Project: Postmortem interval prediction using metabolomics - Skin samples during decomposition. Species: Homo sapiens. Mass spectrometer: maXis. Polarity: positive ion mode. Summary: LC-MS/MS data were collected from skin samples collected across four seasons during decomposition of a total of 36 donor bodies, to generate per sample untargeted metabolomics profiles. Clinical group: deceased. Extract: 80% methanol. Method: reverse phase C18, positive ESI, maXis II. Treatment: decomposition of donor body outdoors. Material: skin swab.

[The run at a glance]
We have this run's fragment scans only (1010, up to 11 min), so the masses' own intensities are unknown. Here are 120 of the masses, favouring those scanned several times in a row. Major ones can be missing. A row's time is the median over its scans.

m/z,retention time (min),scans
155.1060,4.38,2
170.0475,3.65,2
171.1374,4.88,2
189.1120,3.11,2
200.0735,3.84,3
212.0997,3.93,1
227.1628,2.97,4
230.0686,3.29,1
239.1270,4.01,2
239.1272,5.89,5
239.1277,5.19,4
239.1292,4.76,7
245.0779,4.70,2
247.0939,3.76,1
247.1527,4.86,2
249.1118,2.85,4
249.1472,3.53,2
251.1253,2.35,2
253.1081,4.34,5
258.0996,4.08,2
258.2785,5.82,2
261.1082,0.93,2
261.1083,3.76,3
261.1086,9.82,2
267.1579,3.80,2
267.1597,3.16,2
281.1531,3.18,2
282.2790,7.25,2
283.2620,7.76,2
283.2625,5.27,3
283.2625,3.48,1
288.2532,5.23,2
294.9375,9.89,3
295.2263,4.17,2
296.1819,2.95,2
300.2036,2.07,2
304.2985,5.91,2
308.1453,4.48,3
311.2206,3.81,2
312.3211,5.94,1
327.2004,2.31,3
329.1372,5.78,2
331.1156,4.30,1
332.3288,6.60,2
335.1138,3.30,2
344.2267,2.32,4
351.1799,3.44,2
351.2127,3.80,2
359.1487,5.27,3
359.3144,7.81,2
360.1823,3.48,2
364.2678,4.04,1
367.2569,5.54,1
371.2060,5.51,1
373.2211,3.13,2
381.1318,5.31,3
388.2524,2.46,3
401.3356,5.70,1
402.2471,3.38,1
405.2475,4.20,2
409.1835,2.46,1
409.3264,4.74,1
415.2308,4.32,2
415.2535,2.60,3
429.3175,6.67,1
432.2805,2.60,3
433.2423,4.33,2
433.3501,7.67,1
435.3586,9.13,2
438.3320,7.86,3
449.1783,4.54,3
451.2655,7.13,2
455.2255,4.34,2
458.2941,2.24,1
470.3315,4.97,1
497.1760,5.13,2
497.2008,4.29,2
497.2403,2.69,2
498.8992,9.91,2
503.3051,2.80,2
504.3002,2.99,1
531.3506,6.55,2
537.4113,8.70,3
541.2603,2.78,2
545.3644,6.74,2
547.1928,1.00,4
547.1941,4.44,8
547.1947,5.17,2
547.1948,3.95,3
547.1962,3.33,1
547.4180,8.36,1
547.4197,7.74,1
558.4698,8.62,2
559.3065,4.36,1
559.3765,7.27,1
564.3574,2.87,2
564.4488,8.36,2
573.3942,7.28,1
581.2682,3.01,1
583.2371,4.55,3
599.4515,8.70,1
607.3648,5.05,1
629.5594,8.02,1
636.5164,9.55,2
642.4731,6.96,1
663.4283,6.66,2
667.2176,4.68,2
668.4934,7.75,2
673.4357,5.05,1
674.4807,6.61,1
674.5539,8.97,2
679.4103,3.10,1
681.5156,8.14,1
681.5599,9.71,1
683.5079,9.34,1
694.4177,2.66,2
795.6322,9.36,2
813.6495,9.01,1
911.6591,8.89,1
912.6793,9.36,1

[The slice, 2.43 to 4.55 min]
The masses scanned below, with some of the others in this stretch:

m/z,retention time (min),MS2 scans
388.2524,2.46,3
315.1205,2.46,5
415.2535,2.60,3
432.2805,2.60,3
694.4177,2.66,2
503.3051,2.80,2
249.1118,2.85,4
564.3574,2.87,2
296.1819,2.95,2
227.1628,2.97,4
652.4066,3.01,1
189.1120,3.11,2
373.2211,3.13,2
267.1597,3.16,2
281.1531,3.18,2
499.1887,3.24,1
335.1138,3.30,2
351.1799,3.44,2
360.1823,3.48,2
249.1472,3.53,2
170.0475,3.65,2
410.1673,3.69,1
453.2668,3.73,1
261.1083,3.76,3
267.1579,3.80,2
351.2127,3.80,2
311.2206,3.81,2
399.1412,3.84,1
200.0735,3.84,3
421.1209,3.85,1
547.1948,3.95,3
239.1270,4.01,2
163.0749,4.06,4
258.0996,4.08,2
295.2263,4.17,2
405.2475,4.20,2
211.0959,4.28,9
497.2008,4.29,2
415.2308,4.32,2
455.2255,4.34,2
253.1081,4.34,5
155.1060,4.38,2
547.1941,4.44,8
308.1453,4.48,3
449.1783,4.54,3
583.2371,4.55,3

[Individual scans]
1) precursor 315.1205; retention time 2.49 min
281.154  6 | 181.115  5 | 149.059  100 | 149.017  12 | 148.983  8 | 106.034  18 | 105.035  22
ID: [M+H]+ of C18H18O5: Diethylene glycol dibenzoate, O=C(OCCOCCOC(=O)c1ccccc1)c1ccccc1, or an isomer much like it.
Chance of each structure for C18H18O5 [M+H]+:
  Diethylene glycol dibenzoate, O=C(OCCOCCOC(=O)c1ccccc1)c1ccccc1 (40%)
  something else (60%)
Fragment ions:
  105.035: C7H5O+
  149.059: C9H9O2+

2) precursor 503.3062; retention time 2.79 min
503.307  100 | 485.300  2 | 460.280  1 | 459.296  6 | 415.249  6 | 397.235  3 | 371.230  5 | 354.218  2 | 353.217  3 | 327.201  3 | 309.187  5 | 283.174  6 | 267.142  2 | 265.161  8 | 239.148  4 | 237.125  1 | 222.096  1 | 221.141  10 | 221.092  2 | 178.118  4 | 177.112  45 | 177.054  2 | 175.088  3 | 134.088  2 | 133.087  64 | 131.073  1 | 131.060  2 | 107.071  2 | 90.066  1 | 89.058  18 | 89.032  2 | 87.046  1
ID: [M+H]+ of C22H46O12. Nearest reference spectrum undecaethylene glycol, OCCOCCOCCOCCOCCOCCOCCOCCOCCOCCOCCO; the fit is partial, so an isomer is as likely.
Fragment ions:
  89.058: C4H9O2+
  107.071: C4H11O3+
  133.087: C6H13O3+
  177.112: C8H17O4+
  239.148: C10H23O6+
  265.161: C19H21O+
  283.174: C12H27O7+
  327.201: C14H31O8+
  503.307: precursor

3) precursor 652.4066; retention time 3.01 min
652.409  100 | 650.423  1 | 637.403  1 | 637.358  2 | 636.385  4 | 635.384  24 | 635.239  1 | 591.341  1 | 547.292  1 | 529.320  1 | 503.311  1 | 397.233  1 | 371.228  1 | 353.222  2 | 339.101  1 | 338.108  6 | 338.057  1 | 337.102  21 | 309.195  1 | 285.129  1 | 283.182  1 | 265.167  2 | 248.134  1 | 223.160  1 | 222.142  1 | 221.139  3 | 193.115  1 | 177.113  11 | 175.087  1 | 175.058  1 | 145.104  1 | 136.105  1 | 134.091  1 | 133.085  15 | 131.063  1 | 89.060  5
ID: Ion formula C28H62NO15+; adduct and structure open. Likely class: Organooxygen compounds.
Fragment ions:
  89.060: C4H9O2+
  133.085: C6H13O3+
  177.113: C8H17O4+
  221.139: C10H21O5+
  265.167: C12H25O6+
  338.108: C12H20NO10+
  635.384: C28H59O15+ (NH3 lost)
  652.409: precursor

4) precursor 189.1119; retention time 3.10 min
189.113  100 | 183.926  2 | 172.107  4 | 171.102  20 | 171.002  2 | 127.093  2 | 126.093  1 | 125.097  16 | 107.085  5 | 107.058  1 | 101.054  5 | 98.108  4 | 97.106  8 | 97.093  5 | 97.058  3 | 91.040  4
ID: C9H17O4+; most likely C9H16O4 as [M+H]+. No structure assigned.
Chance of each structure for C9H16O4 [M+H]+:
  Azelaic acid, O=C(O)CCCCCCCC(=O)O (38%)
  something else (62%)
Fragment ions:
  91.040: C3H7O3+ (C6H10O lost)
  107.085: C8H11+
  125.097: C8H13O+ (CH2O2 + H2O lost)
  171.102: C9H15O3+ (H2O lost)
  189.113: precursor

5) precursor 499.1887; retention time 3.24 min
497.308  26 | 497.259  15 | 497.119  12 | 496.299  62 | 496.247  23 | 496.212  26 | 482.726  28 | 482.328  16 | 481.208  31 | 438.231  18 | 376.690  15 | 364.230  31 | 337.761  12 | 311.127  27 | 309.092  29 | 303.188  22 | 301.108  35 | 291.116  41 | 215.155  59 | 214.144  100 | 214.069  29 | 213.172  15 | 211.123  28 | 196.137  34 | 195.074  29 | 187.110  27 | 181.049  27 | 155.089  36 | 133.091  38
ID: Ion formula probably C25H32NaO9+. Another ion of the same compound would help confirm this.

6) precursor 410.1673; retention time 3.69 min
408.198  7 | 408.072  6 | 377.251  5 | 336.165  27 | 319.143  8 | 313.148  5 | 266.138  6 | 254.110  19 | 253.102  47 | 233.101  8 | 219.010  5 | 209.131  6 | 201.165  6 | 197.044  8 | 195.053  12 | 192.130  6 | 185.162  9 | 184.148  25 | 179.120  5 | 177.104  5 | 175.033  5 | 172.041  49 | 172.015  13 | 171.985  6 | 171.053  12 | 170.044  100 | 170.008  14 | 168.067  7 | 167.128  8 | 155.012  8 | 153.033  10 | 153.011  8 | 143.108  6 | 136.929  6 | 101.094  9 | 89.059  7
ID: Candidate ion formulas, none certain: C15H29N3O8P+, score 0.16. Fragments with one fitting formula: 89.059 C4H9O2+.

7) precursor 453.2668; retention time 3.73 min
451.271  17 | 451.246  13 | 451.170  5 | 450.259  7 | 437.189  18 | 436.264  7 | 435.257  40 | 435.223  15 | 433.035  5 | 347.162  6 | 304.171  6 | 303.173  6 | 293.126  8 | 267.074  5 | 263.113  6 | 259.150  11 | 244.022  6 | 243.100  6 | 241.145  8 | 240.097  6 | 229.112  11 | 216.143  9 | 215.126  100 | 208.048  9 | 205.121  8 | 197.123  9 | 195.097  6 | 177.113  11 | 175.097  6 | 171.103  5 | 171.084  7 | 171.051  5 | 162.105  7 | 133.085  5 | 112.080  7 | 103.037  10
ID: Precursor loses H2O to 435.257. Fragments with one fitting formula: 103.037 C4H7O3+.

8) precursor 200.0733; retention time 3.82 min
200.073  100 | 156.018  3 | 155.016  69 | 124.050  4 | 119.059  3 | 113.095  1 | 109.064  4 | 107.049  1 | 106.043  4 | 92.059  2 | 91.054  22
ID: Ion formula C9H14NO2S+; adduct and structure open.
Fragment ions:
  91.054: C7H7+
  109.064: C7H9O+ (C2H5NOS lost)
  155.016: C7H7O2S+ (C2H7N lost)
  200.073: precursor

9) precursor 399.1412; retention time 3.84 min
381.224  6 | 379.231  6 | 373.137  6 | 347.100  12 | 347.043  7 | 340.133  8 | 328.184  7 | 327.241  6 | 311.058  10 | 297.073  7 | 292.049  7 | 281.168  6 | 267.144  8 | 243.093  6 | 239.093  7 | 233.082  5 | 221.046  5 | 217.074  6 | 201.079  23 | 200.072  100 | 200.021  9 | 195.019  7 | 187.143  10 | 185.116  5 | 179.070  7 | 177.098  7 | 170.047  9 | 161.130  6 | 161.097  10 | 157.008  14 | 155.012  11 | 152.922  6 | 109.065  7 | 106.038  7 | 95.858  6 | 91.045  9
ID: Ion formula probably C18H27N2O4S2+. Another ion of the same compound would help confirm this.
Fragment ions:
  109.065: C7H9O+
  157.008: C5H5N2O2S+
  161.097: C11H13O+
  161.130: C7H17N2O2+
  170.047: C4H12NO4S+
  179.070: C10H11O3+
  185.116: C10H17O3+
  187.143: C9H19N2O2+
  200.021: C8H10NOS2+
  217.074: C15H9N2+
  221.046: C12H13S2+
  233.082: C13H13O4+
  239.093: C13H19S2+
  297.073: C13H17N2O2S2+

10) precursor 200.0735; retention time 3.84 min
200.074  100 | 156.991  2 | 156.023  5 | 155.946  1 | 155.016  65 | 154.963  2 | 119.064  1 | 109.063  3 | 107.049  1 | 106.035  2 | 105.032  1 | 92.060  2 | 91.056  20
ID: Ion formula C9H14NO2S+; adduct and structure open.
Fragment ions:
  91.056: C7H7+
  109.063: C7H9O+ (C2H5NOS lost)
  155.016: C7H7O2S+ (C2H7N lost)
  200.074: precursor

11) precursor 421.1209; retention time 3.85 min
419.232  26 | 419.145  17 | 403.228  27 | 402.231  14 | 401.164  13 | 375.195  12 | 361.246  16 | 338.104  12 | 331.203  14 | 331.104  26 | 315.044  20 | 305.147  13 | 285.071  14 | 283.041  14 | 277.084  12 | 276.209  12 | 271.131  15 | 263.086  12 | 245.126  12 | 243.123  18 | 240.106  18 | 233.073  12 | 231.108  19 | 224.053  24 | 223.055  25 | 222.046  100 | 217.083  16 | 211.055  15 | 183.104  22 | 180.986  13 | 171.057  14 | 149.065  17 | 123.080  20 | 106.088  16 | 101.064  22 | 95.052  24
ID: C18H26N2NaO4S2+; most likely C9H13NO2S as [2M+Na]+. No structure assigned. Another ion of the same compound would help confirm this.
Fragment ions:
  149.065: C6H13O2S+
  180.986: C5H6N2NaS2+
  240.106: C12H18NO2S+

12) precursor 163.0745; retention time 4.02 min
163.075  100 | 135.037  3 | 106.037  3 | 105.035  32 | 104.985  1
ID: Ion formula C10H11O2+; adduct and structure open. Possibly formed in the source.
Fragment ions:
  105.035: C7H5O+ (C3H6O lost)
  163.075: precursor

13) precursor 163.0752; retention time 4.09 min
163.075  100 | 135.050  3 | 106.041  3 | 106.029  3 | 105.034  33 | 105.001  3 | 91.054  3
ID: Ion formula C10H11O2+; adduct and structure open. Possibly formed in the source.
Fragment ions:
  91.054: C7H7+ (C3H4O2 lost)
  105.034: C7H5O+ (C3H6O lost)
  163.075: precursor

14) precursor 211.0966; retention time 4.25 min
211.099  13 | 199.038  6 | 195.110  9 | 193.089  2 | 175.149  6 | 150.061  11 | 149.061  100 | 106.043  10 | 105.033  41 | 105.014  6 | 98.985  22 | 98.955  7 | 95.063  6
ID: [M+H]+ of C11H14O4, probably 2-(2-Hydroxyethoxy)ethyl benzoate, O=C(OCCOCCO)c1ccccc1. Likely class: Benzene and substituted derivatives. A better scan would help confirm this.
Chance of each structure for C11H14O4 [M+H]+:
  2-(2-Hydroxyethoxy)ethyl benzoate, O=C(OCCOCCO)c1ccccc1 (76%)
  something else (24%)
Fragment ions:
  105.033: C7H5O+ benzoyl
  149.061: C9H9O2+ (*CCOC(=O)c1ccccc1)
  211.099: precursor

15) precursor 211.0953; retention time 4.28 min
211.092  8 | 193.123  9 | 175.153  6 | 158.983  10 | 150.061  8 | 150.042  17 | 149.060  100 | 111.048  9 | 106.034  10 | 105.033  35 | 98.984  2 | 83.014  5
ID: [M+H]+ of C11H14O4, probably 2-(2-Hydroxyethoxy)ethyl benzoate, O=C(OCCOCCO)c1ccccc1. A better scan would help confirm this.
Chance of each structure for C11H14O4 [M+H]+:
  2-(2-Hydroxyethoxy)ethyl benzoate, O=C(OCCOCCO)c1ccccc1 (75%)
  something else (25%)
Fragment ions:
  83.014: C4H3O2+
  105.033: C7H5O+ benzoyl
  149.060: C9H9O2+ (*CCOC(=O)c1ccccc1)

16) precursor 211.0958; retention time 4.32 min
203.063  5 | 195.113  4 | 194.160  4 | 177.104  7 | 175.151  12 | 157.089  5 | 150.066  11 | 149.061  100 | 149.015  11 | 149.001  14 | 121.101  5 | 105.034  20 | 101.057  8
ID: [M+H]+ of C11H14O4, probably 2-(2-Hydroxyethoxy)ethyl benzoate, O=C(OCCOCCO)c1ccccc1. A better scan would help confirm this.
Chance of each structure for C11H14O4 [M+H]+:
  2-(2-Hydroxyethoxy)ethyl benzoate, O=C(OCCOCCO)c1ccccc1 (76%)
  something else (24%)
Fragment ions:
  105.034: C7H5O+ benzoyl
  121.101: C9H13+ (C2H2O4 lost)
  149.061: C9H9O2+ (*CCOC(=O)c1ccccc1)

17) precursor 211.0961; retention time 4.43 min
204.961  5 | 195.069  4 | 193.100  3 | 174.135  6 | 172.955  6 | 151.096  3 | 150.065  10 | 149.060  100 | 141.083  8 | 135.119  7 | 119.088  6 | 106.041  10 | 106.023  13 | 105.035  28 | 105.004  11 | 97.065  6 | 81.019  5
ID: [M+H]+ of C11H14O4; best candidate, uncertain: 2-(2-Hydroxyethoxy)ethyl benzoate, O=C(OCCOCCO)c1ccccc1.
Chance of each structure for C11H14O4 [M+H]+:
  2-(2-Hydroxyethoxy)ethyl benzoate, O=C(OCCOCCO)c1ccccc1 (66%)
  something else (34%)
Fragment ions:
  97.065: C6H9O+
  105.035: C7H5O+
  149.060: C9H9O2+ (C2H6O2 lost)

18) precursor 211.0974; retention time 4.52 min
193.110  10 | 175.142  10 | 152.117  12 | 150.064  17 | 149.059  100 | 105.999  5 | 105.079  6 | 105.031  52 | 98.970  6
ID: [M+H]+ of C11H14O4, probably 2-(2-Hydroxyethoxy)ethyl benzoate, O=C(OCCOCCO)c1ccccc1. A better scan would help confirm this.
Chance of each structure for C11H14O4 [M+H]+:
  2-(2-Hydroxyethoxy)ethyl benzoate, O=C(OCCOCCO)c1ccccc1 (75%)
  something else (25%)
Fragment ions:
  149.059: C9H9O2+ (*CCOC(=O)c1ccccc1)

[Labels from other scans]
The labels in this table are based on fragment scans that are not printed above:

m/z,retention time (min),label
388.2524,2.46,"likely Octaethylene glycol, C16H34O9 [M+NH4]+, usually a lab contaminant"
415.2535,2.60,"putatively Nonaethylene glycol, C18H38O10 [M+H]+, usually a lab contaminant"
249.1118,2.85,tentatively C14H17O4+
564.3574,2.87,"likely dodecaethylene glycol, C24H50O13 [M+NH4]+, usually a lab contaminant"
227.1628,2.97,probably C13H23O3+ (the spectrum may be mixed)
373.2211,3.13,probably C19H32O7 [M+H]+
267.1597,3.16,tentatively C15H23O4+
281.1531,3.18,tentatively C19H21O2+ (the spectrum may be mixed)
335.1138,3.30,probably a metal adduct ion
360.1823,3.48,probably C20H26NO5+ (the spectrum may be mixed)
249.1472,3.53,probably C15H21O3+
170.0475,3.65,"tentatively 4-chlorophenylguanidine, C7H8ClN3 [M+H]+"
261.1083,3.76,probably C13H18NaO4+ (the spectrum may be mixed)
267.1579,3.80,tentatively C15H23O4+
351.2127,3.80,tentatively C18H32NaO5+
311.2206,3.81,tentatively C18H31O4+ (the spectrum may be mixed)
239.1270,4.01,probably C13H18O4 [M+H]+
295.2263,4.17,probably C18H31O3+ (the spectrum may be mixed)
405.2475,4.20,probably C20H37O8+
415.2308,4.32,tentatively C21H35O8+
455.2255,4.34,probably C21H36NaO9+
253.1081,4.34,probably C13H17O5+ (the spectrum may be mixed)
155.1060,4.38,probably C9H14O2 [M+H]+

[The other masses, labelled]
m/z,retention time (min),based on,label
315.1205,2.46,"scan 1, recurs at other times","Diethylene glycol dibenzoate or an isomer, C18H18O5 [M+H]+, usually a lab contaminant (perhaps background, or a peak's tail)"
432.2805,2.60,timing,"probably [M+NH4]+ of the molecule that gives 415.2535 (putatively Nonaethylene glycol), usually a lab contaminant"
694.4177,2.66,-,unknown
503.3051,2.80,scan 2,"tentatively undecaethylene glycol or an isomer, C22H46O12 [M+H]+, usually a lab contaminant"
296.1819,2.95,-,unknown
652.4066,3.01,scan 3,C28H62NO15+
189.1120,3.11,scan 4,probably C9H16O4 [M+H]+
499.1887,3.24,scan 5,tentatively C25H32NaO9+
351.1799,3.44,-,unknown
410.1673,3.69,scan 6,unknown
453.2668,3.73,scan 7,unknown
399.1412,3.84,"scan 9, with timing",probably [2M+H]+ of the molecule that gives 421.1209 (C9H13NO2S)
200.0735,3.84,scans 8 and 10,C9H14NO2S+
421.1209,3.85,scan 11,probably C9H13NO2S [2M+Na]+
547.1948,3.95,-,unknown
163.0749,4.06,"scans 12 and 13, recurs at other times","C10H11O2+ (perhaps background, or a peak's tail)"
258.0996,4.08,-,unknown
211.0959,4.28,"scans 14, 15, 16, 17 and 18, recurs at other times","likely 2-(2-Hydroxyethoxy)ethyl benzoate, C11H14O4 [M+H]+, usually a lab contaminant (perhaps background, or a peak's tail)"
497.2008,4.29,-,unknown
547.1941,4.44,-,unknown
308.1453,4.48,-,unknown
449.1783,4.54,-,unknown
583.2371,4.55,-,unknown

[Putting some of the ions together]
- At 2.60 min, 2 masses probably come from one molecule, putatively Nonaethylene glycol (C18H38O10), usually a lab contaminant: 415.2535 [M+H]+ and 432.2805 [M+NH4]+.
- At 3.85 min, 2 masses probably come from one molecule, C9H13NO2S: 421.1209 [2M+Na]+ and 399.1412 [2M+H]+.